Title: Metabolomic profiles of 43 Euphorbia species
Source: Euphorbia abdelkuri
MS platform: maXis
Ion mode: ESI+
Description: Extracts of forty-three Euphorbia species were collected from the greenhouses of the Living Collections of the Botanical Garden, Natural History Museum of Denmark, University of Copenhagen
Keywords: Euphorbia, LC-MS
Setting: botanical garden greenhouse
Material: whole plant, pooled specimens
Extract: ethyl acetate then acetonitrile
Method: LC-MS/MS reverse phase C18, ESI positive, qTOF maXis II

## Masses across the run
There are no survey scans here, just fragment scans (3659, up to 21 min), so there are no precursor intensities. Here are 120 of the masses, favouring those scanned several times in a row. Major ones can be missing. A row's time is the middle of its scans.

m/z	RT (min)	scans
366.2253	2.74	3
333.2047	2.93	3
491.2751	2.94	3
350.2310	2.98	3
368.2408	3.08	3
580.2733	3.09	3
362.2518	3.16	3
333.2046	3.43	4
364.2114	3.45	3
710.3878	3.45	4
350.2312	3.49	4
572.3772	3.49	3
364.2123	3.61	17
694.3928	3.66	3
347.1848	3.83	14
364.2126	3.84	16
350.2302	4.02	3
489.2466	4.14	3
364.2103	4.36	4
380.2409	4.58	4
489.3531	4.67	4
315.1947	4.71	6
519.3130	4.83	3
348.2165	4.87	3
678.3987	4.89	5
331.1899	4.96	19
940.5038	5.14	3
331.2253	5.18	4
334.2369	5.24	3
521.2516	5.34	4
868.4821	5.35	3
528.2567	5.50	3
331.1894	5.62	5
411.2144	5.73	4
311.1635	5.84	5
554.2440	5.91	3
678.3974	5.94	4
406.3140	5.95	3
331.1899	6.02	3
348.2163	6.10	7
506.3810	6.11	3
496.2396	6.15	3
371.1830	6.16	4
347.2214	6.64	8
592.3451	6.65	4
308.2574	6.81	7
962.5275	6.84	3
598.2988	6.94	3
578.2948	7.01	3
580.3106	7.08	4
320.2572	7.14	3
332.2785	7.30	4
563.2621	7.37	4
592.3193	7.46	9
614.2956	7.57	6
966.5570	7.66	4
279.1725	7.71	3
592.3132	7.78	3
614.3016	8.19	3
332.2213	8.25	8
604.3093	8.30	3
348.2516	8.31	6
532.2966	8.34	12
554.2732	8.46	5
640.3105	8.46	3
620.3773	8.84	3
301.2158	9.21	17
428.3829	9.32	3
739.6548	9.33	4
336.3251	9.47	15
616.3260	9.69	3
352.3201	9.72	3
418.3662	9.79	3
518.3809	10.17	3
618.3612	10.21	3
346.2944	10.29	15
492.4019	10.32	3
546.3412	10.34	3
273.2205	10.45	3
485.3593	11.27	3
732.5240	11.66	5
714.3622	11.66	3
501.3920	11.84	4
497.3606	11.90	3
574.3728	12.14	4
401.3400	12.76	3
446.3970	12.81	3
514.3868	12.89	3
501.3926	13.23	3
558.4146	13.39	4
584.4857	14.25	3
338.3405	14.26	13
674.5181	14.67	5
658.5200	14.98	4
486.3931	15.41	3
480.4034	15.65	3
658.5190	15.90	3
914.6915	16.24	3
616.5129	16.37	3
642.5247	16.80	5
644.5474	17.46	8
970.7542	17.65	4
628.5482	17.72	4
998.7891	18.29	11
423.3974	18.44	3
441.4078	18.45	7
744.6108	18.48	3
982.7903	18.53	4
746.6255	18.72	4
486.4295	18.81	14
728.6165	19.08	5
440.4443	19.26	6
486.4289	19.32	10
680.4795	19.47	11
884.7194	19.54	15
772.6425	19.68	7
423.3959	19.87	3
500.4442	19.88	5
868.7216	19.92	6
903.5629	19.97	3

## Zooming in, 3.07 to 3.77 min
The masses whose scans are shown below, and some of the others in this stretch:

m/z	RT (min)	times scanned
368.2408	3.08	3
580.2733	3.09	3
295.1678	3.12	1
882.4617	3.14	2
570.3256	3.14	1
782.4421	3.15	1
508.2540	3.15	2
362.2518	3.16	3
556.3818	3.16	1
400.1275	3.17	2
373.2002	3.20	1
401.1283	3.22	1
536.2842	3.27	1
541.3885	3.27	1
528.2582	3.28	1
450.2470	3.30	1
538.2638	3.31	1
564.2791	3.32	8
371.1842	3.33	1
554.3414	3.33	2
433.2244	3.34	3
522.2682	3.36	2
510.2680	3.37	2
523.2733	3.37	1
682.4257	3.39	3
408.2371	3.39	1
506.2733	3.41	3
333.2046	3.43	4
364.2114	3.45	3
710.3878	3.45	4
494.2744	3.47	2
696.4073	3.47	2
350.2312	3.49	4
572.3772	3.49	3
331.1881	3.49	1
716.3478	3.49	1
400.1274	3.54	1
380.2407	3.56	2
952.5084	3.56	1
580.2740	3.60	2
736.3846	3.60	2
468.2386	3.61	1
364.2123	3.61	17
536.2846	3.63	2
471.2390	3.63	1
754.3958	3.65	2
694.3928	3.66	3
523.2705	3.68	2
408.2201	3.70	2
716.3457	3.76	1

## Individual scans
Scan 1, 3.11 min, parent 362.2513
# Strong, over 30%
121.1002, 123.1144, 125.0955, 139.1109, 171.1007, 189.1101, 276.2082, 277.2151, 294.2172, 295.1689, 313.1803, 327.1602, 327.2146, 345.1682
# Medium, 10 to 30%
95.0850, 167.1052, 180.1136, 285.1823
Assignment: Mass differences fit H2O + NH3 to 327.2146. Assigned product ions: 327.2146 C18H31O5+, 189.1101 C9H17O4+, 171.1007 C9H15O3+, 139.1109 C9H15O+, 125.0955 C8H13O+, 95.0850 C7H11+. C18H36NO6+; most likely C18H32O6 as [M+NH4]+. No structure assigned.

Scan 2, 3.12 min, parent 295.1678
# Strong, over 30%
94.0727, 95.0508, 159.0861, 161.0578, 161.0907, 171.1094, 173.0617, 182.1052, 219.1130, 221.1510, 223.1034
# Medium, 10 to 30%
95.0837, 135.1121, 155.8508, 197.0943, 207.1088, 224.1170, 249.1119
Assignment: By mass alone: 161.0907 C6H13N2O3+, 135.1121 C5H15N2O2+.

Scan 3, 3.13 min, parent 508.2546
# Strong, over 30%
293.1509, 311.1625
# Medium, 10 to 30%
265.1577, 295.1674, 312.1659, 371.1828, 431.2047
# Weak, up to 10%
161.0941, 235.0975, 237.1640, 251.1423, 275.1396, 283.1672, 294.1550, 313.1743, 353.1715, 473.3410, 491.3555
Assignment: Assigned product ions: 371.1828 C22H27O5+, 311.1625 C20H23O3+. C26H38NO9+; most likely C26H34O9 as [M+NH4]+. No structure assigned. (p = 0.95)

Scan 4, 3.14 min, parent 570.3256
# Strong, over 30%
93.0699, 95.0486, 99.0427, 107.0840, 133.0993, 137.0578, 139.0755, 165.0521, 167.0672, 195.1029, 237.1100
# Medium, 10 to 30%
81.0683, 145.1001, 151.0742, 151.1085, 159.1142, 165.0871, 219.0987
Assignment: Assigned ions: 237.1100 C13H17O4+, 137.0578 C8H9O2+, 95.0486 C6H7O+. Tentative composition C29H48NO10+.

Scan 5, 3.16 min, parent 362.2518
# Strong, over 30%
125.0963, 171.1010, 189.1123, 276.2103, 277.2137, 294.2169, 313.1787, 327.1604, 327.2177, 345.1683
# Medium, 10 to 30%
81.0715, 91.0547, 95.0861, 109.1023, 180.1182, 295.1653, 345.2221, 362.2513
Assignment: The ion is C18H36NO6+. This scan alone may not settle the call.

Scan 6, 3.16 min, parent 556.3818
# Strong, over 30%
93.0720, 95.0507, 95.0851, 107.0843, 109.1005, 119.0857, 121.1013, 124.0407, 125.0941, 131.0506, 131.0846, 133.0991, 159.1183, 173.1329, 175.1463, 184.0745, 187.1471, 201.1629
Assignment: By mass alone: 131.0846 C10H11+, 109.1005 C8H13+, 107.0843 C8H11+, 95.0851 C7H11+.

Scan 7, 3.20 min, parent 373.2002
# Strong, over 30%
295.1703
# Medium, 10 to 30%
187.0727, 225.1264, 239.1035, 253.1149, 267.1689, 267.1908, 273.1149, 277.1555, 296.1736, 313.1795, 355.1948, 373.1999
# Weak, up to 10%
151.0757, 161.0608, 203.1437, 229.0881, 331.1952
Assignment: Mass differences fit C2H4O2 to 313.1795.

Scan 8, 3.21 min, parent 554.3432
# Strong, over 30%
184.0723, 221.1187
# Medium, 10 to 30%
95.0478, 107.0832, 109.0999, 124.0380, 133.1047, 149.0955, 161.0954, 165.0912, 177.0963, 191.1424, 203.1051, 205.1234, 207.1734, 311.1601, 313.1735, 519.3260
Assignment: By mass alone: 149.0955 C10H13O+, 109.0999 C8H13+.

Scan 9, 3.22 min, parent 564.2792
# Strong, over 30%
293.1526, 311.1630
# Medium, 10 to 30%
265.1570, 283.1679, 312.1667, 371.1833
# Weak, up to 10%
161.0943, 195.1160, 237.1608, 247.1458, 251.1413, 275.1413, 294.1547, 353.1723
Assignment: Fragments: 371.1833 C22H27O5+, 311.1630 C20H23O3+, 293.1526 C20H21O2+, 283.1679 C19H23O2+, 275.1413 C20H19O+, 265.1570 C19H21O+. C29H42NO10+; most likely C29H38O10 as [M+NH4]+. No structure assigned. (p = 0.97)

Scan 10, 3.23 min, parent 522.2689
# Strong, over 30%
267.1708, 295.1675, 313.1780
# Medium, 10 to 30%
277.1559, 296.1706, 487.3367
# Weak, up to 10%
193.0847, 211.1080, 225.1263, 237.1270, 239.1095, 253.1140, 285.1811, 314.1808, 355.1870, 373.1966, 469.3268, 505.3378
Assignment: Tentative composition C27H40NO9+. (p = 0.53)

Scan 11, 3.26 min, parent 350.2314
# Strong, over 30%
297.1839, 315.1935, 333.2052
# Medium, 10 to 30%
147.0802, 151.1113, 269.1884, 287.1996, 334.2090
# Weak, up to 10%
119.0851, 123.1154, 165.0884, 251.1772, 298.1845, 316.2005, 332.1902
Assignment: Peaks explained: 333.2052 C20H29O4+, 315.1935 C20H27O3+, 297.1839 C20H25O2+, 287.1996 C19H27O2+, 269.1884 C19H25O+, 147.0802 C10H11O+. C20H32NO4+; most likely C20H28O4 as [M+NH4]+. No structure assigned. (p = 0.96)

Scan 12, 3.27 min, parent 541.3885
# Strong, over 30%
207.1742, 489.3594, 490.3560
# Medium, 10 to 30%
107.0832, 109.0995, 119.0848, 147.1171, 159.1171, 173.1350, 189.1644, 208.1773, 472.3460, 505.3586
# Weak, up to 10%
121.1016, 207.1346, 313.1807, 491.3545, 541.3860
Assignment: By mass alone: 119.0848 C9H11+.

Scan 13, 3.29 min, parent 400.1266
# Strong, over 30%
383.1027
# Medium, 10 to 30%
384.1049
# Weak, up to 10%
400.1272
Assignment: Tentative formulas, best first: C18H23N3NaO4S+ 0.12.

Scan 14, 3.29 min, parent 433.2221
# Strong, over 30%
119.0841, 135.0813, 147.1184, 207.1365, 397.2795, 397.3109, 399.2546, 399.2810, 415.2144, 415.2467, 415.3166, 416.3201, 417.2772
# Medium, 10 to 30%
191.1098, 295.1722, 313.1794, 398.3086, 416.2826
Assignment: By mass alone: 119.0841 C9H11+.

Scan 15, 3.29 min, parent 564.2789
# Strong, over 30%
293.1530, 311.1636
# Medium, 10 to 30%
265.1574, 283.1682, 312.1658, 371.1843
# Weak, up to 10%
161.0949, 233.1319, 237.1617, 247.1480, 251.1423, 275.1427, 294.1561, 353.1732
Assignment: Fragments: 371.1843 C22H27O5+, 353.1732 C22H25O4+, 293.1530 C20H21O2+, 283.1682 C19H23O2+, 265.1574 C19H21O+, 251.1423 C18H19O+. C29H42NO10+; most likely C29H38O10 as [M+NH4]+. No structure assigned.

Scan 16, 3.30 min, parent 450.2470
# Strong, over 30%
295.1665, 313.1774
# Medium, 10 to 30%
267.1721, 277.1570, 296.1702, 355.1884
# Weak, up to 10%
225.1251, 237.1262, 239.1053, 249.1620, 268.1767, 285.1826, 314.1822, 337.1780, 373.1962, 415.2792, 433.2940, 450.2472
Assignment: Unassigned.

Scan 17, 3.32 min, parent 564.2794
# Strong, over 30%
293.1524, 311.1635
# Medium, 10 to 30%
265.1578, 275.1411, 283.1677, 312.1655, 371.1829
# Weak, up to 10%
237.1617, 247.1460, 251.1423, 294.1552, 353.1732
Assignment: Assigned ions: 311.1635 C20H23O3+, 293.1524 C20H21O2+. C29H42NO10+; most likely C29H38O10 as [M+NH4]+. No structure assigned. (p = 0.97)

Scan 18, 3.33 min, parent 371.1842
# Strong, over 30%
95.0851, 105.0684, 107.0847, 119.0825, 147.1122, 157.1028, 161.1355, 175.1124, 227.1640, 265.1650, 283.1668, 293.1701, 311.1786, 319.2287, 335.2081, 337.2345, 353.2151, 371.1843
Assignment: Assigned product ions: 107.0847 C8H11+, 95.0851 C7H11+. Tentative composition C22H27O5+. Some main peaks are unassigned, so the spectrum may be mixed.

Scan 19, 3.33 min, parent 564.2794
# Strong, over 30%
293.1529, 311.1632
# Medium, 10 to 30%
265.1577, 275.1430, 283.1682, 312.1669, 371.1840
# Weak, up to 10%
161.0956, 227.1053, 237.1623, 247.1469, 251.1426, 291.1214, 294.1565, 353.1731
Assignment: Peaks explained: 311.1632 C20H23O3+, 293.1529 C20H21O2+, 283.1682 C19H23O2+, 265.1577 C19H21O+. C29H42NO10+; most likely C29H38O10 as [M+NH4]+. No structure assigned. (p = 0.97)

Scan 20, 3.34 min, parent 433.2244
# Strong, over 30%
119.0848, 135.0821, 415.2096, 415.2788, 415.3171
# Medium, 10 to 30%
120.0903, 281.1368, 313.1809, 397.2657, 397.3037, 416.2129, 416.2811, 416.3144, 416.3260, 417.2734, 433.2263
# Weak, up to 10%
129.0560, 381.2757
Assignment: By mass alone: 119.0848 C9H11+.

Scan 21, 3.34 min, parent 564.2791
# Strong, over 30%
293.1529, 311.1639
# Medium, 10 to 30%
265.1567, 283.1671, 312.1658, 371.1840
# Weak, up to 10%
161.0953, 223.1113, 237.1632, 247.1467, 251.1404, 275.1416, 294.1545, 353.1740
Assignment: Peaks explained: 371.1840 C22H27O5+, 293.1529 C20H21O2+, 283.1671 C19H23O2+, 275.1416 C20H19O+, 265.1567 C19H21O+, 247.1467 C19H19+. C29H42NO10+; most likely C29H38O10 as [M+NH4]+. No structure assigned.

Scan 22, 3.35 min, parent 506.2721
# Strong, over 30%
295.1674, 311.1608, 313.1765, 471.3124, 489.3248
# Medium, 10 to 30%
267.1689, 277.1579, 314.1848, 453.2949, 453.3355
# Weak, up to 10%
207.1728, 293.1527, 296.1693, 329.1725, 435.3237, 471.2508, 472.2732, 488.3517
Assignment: Peaks explained: 313.1765 C20H25O3+, 311.1608 C20H23O3+, 295.1674 C20H23O2+. C27H40NO8+; most likely C27H36O8 as [M+NH4]+. No structure assigned. (p = 0.77).
Ranked candidates for C27H36O8 [M+NH4]+:
- Anthoptilide E, CCC(=O)OC1CCC(C)=CC2OC(=O)C(C)=C2CC2C(C)=CC(OC(C)=O)C(OC(C)=O)C12C: 10%
- CCC(=O)OC1CCC(C)=CC2OC(=O)C(C)=C2C(OC(C)=O)C2C(C)=CCC(OC(C)=O)C12C: 6%
- none of these: 84%

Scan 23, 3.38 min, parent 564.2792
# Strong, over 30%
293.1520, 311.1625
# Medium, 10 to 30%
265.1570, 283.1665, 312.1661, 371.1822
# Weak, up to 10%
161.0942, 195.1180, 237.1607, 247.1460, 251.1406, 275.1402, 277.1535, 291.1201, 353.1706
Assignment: Fragment formulas: 311.1625 C20H23O3+, 293.1520 C20H21O2+. C29H42NO10+; most likely C29H38O10 as [M+NH4]+. No structure assigned. (p = 0.97)

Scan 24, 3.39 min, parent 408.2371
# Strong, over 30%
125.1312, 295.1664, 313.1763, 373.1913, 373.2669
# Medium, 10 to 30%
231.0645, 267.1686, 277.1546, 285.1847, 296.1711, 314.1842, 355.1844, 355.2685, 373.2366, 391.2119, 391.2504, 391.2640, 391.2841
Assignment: Assigned product ions: 313.1763 C20H25O3+, 295.1664 C20H23O2+, 125.1312 C9H17+. Tentative composition C22H34NO6+.

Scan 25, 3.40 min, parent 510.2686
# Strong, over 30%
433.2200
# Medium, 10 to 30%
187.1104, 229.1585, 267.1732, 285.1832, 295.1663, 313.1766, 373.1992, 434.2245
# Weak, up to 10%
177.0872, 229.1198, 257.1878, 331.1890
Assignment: Assigned ions: 433.2200 C24H33O7+, 373.1992 C22H29O5+, 313.1766 C20H25O3+. C26H40NO9+; most likely C26H36O9 as [M+NH4]+. No structure assigned. (p = 0.98)

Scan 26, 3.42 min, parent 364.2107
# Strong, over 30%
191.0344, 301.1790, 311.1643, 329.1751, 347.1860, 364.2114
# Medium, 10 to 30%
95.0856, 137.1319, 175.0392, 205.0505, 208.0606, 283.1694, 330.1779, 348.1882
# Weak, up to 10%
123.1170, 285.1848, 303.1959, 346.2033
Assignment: Reads as metal adduct ion. (p = 0.55)

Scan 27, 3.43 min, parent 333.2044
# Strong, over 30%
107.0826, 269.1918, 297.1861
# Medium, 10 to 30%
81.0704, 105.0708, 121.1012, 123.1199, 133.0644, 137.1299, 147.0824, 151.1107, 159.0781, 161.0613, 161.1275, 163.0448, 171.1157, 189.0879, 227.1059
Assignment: Elutes with scan 11, and together they fit one molecule, C20H28O4, as [M+NH4]+ there and [M+H]+ here. That would make the ion C20H29O4+.

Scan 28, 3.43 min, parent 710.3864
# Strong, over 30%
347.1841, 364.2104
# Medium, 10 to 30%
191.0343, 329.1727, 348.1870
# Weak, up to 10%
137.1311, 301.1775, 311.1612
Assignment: Assigned product ions: 311.1612 C20H23O3+, 301.1775 C19H25O3+, 137.1311 C10H17+. Tentative composition C41H52N5O6+. (p = 0.56)

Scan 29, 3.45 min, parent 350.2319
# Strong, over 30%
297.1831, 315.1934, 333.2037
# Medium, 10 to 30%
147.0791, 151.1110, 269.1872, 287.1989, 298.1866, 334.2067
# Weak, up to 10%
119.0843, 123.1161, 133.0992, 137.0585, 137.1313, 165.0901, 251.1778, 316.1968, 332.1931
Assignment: Fragment formulas: 333.2037 C20H29O4+, 297.1831 C20H25O2+. C20H32NO4+; most likely C20H28O4 as [M+NH4]+. No structure assigned. (p = 0.95)

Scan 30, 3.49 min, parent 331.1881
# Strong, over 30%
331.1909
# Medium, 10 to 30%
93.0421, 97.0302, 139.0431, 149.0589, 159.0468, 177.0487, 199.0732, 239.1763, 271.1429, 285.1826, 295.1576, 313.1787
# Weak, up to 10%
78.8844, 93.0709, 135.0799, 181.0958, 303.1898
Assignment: Mass differences fit CH2O2 to 285.1826. By mass alone: 135.0799 C9H11O+.

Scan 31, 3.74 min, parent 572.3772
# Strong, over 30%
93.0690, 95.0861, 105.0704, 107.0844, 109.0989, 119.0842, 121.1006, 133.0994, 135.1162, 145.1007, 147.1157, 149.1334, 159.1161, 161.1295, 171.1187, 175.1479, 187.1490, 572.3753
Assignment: By mass alone: 159.1161 C12H15+, 145.1007 C11H13+, 119.0842 C9H11+, 107.0844 C8H11+, 93.0690 C7H9+.

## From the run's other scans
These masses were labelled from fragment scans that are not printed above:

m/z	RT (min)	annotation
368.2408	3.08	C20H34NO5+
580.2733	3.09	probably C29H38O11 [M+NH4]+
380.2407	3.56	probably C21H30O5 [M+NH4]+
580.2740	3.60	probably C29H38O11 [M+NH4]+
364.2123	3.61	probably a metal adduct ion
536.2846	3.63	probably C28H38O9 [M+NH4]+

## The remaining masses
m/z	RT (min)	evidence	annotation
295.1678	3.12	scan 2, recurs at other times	no label (perhaps background, or a peak's tail)
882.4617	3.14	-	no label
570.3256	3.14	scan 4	tentatively C29H48NO10+
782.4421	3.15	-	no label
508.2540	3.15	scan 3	probably C26H34O9 [M+NH4]+
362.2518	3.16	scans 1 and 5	probably C18H32O6 [M+NH4]+
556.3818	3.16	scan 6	no label
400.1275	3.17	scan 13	no label
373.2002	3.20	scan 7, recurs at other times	no label (perhaps background, or a peak's tail)
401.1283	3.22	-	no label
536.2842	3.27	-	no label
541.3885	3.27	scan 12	no label
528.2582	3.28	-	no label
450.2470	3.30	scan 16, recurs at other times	no label (perhaps background, or a peak's tail)
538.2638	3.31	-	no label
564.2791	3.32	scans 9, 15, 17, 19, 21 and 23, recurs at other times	probably C29H38O10 [M+NH4]+ (perhaps background, or a peak's tail)
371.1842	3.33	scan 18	tentatively C22H27O5+ (the spectrum may be mixed)
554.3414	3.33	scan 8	no label
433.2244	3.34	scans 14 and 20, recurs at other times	no label (perhaps background, or a peak's tail)
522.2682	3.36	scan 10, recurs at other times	tentatively C27H40NO9+ (perhaps background, or a peak's tail)
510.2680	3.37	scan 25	probably C26H36O9 [M+NH4]+
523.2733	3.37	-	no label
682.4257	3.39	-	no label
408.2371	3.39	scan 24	tentatively C22H34NO6+
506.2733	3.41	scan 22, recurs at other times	probably C27H36O8 [M+NH4]+ (perhaps background, or a peak's tail)
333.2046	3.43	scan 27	probably C20H28O4 [M+H]+
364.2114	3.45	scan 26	probably a metal adduct ion
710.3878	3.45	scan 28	tentatively C41H52N5O6+
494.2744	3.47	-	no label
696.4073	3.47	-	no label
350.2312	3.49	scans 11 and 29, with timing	probably [M+NH4]+ of the molecule that gives 333.2046 (C20H28O4)
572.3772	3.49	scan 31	no label
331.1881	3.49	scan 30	no label
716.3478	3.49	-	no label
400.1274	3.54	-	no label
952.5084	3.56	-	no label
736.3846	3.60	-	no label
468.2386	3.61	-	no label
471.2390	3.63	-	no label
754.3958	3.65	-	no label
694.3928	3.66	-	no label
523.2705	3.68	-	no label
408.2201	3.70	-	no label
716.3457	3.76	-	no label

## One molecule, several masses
- At 3.43 min, 2 masses probably come from one molecule, C20H28O4: 333.2046 [M+H]+ and 350.2312 [M+NH4]+.